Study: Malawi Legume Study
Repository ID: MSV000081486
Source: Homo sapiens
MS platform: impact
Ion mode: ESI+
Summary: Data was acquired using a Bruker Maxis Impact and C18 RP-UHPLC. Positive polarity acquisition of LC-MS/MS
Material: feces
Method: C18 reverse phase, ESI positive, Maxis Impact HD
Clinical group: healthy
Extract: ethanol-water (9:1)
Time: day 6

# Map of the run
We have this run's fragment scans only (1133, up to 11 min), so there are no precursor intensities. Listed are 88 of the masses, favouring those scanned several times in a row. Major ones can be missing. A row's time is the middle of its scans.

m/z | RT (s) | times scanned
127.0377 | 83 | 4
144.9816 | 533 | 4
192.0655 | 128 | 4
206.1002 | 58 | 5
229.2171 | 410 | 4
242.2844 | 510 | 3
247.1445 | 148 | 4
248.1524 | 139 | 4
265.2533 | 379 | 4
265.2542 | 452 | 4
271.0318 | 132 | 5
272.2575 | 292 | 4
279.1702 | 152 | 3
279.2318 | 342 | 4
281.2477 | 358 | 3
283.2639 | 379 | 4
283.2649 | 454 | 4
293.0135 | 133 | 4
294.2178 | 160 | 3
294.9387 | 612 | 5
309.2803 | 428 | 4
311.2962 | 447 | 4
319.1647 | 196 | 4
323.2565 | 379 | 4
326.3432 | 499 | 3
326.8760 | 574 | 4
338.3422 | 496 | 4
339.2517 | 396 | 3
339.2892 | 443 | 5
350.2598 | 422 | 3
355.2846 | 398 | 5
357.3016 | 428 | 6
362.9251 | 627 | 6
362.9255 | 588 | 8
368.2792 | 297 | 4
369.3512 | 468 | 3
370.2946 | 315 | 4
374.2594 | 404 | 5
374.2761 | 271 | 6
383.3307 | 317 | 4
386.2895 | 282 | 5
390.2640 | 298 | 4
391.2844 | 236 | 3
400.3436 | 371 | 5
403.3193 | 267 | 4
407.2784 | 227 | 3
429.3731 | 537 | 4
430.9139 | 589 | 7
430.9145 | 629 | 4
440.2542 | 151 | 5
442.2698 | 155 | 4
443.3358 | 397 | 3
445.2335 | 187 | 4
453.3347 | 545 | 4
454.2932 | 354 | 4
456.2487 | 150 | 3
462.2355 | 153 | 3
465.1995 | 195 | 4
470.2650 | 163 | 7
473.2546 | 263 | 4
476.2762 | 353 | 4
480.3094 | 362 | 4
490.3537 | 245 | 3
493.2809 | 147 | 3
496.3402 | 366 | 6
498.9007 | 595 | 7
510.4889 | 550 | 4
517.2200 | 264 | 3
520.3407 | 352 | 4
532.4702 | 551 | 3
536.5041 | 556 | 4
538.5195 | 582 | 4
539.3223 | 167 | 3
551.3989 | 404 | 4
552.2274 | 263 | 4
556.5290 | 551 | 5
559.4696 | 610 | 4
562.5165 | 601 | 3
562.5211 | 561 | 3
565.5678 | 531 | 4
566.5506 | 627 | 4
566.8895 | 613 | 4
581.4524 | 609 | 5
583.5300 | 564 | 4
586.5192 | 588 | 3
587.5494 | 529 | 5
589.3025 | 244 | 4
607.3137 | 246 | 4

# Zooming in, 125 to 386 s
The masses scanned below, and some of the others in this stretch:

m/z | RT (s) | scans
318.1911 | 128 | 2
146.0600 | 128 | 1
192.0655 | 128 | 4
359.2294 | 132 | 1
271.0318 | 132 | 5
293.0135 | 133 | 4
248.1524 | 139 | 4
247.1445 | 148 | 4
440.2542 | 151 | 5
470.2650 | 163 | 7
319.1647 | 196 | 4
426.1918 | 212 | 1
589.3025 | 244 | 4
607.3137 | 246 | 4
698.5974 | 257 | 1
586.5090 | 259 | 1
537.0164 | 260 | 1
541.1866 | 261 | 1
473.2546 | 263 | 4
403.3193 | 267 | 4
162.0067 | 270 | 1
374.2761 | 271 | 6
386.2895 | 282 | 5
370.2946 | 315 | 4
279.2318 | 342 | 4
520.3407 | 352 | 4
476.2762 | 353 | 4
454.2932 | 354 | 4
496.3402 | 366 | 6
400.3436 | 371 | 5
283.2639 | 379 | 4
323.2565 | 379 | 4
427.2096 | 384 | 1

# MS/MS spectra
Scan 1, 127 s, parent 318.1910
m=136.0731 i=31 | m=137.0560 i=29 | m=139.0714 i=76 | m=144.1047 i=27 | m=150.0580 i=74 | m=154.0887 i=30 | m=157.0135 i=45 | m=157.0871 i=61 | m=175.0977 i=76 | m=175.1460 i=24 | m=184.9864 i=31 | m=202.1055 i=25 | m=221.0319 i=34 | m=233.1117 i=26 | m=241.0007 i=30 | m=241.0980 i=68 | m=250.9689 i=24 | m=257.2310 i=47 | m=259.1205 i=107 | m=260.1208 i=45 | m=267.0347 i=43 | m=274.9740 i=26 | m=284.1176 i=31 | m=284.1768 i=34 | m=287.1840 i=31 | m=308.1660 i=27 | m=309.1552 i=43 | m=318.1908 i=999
Ion formula C15H28NO6+; adduct and structure open. A better scan would help confirm this.

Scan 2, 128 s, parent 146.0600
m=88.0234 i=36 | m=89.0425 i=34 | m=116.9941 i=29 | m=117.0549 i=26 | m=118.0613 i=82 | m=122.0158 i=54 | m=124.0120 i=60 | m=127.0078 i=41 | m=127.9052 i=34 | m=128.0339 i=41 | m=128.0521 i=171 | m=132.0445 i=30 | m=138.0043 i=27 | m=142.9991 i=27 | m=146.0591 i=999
Ion formula C9H8NO+; adduct and structure open. May be an in-source fragment.

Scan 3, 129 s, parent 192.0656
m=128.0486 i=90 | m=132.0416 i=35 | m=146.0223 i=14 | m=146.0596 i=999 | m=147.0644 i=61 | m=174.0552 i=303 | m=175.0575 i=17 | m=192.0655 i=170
[M+H]+ of C10H9NO3, probably (2-oxo-2,3-dihydro-1H-indol-3-yl)acetic acid, O=C(O)CC1C(O)=Nc2ccccc21.
Annotated peaks: 128.0486 C9H6N+ loss of CH2O2 + H2O; 146.0596 C9H8NO+ loss of CH2O2; 174.0552 C10H8NO2+ loss of H2O; 192.0655 C10H10NO3+ precursor
Possible structures for C10H9NO3 [M+H]+ (probability): (2-oxo-2,3-dihydro-1H-indol-3-yl)acetic acid, O=C(O)CC1C(O)=Nc2ccccc21 78%; 4-hydroxy-1,2-dihydroquinoline-2-carboxylic acid, O=C(O)C1C=C(O)c2ccccc2N1 3%; none of these 19%

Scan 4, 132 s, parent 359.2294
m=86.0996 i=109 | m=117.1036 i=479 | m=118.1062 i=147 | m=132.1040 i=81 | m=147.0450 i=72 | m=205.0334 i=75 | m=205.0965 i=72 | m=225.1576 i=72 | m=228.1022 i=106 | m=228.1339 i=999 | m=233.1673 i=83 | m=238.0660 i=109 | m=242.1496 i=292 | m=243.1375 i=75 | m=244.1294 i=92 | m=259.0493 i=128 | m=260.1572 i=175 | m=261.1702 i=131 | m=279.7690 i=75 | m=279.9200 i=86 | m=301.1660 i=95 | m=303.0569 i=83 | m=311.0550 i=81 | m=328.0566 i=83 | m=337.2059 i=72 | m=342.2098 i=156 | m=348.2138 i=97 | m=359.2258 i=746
Ion formula C16H31N4O5+; adduct and structure open. A better scan would help confirm this.
Annotated peaks: 117.1036 C5H13N2O+; 147.0450 C9H7O2+; 225.1576 C7H21N4O4+ loss of C9H10O; 228.1339 C10H18N3O3+ loss of C6H13NO2; 242.1496 C11H20N3O3+ loss of C5H11NO2; 244.1294 C10H18N3O4+ loss of C6H13NO; 359.2258 C16H31N4O5+ precursor
Possible structures for C16H30N4O5 [M+H]+ (probability): Val-Gln-Leu, CC(C)CC(NC(=O)C(CCC(N)=O)NC(=O)C(N)C(C)C)C(=O)O 17%; Val-Gln-Ile, CCC(C)C(NC(=O)C(CCC(N)=O)NC(=O)C(N)C(C)C)C(=O)O 10%; Gln-Val-Leu, CC(C)CC(NC(=O)C(NC(=O)C(N)CCC(N)=O)C(C)C)C(=O)O 4%; none of these 69%

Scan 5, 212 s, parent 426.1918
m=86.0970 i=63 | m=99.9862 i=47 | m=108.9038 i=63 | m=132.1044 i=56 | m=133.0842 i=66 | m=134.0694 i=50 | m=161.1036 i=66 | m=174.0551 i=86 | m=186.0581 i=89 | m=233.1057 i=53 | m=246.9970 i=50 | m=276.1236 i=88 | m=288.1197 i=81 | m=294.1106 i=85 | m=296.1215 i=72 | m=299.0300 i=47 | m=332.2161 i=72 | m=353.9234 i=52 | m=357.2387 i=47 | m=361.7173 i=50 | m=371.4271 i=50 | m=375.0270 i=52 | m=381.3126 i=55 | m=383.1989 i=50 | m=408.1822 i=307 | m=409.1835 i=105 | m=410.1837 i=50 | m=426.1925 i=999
Losses from the precursor: H2O to 408.1822. By mass alone: 86.0970 C5H12N+. Possible markers: 86.0970 (leucine or isoleucine immonium). Formula: undetermined. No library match.

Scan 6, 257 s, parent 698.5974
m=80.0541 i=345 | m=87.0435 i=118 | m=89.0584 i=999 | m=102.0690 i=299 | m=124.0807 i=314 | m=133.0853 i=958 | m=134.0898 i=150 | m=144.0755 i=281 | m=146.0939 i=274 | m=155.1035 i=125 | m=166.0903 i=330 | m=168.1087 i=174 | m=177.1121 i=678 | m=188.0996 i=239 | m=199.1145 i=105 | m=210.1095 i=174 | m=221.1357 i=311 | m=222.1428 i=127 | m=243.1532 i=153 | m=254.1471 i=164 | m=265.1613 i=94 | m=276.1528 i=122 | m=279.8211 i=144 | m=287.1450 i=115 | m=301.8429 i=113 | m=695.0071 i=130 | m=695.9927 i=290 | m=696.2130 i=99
By mass alone: 144.0755 C5H10N3O2+, 89.0584 C4H9O2+, 87.0435 C4H7O2+. Possible markers: 89.0584 (polyethylene glycol unit). Formula: undetermined. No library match.

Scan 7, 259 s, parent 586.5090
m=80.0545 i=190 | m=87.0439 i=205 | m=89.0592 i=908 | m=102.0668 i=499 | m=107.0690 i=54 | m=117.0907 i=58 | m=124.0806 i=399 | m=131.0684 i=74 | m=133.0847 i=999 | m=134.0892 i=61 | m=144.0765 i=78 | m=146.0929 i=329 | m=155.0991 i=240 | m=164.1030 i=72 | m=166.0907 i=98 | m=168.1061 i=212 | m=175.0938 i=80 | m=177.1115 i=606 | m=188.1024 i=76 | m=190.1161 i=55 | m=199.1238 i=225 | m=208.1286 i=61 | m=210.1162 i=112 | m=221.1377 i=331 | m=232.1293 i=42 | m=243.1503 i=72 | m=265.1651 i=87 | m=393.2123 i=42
By mass alone: 107.0690 C4H11O3+, 89.0592 C4H9O2+, 87.0439 C4H7O2+. Possible markers: 89.0592 (polyethylene glycol unit). Formula: undetermined. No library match.

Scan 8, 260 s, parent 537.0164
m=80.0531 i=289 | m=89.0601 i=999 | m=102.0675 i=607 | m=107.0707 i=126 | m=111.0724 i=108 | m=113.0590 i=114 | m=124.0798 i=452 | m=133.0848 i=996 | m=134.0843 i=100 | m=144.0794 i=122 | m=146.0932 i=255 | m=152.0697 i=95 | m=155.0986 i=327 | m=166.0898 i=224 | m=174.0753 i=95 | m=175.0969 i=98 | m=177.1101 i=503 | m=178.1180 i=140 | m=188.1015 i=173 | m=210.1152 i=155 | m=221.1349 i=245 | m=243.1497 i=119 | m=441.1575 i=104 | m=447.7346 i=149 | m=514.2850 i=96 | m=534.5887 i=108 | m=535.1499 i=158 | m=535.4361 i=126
By mass alone: 107.0707 C4H11O3+, 89.0601 C4H9O2+. Possible markers: 89.0601 (polyethylene glycol unit). Formula: undetermined. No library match.

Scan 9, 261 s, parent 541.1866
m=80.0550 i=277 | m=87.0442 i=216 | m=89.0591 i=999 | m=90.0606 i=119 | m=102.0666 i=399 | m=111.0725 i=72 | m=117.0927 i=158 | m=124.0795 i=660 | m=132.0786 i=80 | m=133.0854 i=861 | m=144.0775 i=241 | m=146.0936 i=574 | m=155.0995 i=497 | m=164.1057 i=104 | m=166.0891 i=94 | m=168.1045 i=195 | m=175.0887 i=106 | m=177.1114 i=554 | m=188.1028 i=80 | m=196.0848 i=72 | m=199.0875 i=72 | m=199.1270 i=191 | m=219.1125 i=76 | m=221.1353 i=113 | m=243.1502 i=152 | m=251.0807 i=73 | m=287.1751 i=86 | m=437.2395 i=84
By mass alone: 89.0591 C4H9O2+, 87.0442 C4H7O2+. Possible markers: 89.0591 (polyethylene glycol unit). Formula: undetermined. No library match.

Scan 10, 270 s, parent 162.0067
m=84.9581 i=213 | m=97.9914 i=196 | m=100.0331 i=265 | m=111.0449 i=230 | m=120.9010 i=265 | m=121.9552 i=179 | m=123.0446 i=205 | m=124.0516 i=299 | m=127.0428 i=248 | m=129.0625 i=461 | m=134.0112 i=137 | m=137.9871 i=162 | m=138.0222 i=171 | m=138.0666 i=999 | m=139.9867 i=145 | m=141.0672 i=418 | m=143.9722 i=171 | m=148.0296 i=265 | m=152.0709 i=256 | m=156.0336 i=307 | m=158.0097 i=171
Losses from the precursor: CO to 134.0112, CH2O2 + H2O to 97.9914. Formula: undetermined. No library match.

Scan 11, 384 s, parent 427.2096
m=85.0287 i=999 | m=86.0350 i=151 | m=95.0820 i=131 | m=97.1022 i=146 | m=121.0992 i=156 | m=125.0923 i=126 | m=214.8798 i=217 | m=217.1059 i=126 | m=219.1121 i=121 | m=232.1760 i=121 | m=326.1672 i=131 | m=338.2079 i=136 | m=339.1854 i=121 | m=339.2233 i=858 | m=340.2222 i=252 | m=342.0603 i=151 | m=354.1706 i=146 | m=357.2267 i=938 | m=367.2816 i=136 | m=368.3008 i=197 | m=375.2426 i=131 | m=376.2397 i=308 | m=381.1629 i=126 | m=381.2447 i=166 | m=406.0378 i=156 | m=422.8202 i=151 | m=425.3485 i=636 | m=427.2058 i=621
By mass alone: 97.1022 C7H13+, 85.0287 C4H5O2+. Formula: undetermined. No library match.

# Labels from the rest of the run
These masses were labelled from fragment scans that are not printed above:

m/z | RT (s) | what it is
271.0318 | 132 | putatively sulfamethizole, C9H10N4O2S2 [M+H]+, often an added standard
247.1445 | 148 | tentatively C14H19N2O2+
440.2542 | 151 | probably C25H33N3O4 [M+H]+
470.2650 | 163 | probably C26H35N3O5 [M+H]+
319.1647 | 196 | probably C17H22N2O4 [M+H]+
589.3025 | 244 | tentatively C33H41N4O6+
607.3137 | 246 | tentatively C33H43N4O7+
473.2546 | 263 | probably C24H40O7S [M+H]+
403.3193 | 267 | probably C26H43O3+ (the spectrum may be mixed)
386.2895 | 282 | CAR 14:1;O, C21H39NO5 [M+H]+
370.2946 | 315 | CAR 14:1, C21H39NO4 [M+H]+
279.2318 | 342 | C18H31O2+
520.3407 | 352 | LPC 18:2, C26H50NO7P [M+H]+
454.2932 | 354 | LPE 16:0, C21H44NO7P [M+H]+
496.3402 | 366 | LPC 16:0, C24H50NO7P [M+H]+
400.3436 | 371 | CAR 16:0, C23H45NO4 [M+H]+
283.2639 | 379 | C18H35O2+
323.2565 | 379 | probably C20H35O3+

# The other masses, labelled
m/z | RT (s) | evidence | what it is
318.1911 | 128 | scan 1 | probably C15H28NO6+
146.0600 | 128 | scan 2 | probably C9H8NO+
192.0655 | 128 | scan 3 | likely (2-oxo-2,3-dihydro-1H-indol-3-yl)acetic acid, C10H9NO3 [M+H]+
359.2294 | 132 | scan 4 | probably C16H31N4O5+
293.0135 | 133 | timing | probably [M+Na]+ of the molecule that gives 271.0318 (putatively sulfamethizole), often an added standard
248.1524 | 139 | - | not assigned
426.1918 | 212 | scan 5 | not assigned
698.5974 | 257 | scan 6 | not assigned
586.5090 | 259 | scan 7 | not assigned
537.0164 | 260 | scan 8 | not assigned
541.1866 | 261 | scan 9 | not assigned
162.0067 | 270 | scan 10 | not assigned
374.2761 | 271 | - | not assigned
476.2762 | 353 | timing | probably [M+Na]+ of the molecule that gives 454.2932 (LPE 16:0)
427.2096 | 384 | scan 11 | not assigned

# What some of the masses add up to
- At 132 s, 2 masses probably come from one molecule, putatively sulfamethizole (C9H10N4O2S2), often an added standard: 271.0318 [M+H]+ and 293.0135 [M+Na]+.
- At 354 s, 2 masses probably come from one molecule, LPE 16:0 (C21H44NO7P): 454.2932 [M+H]+ and 476.2762 [M+Na]+.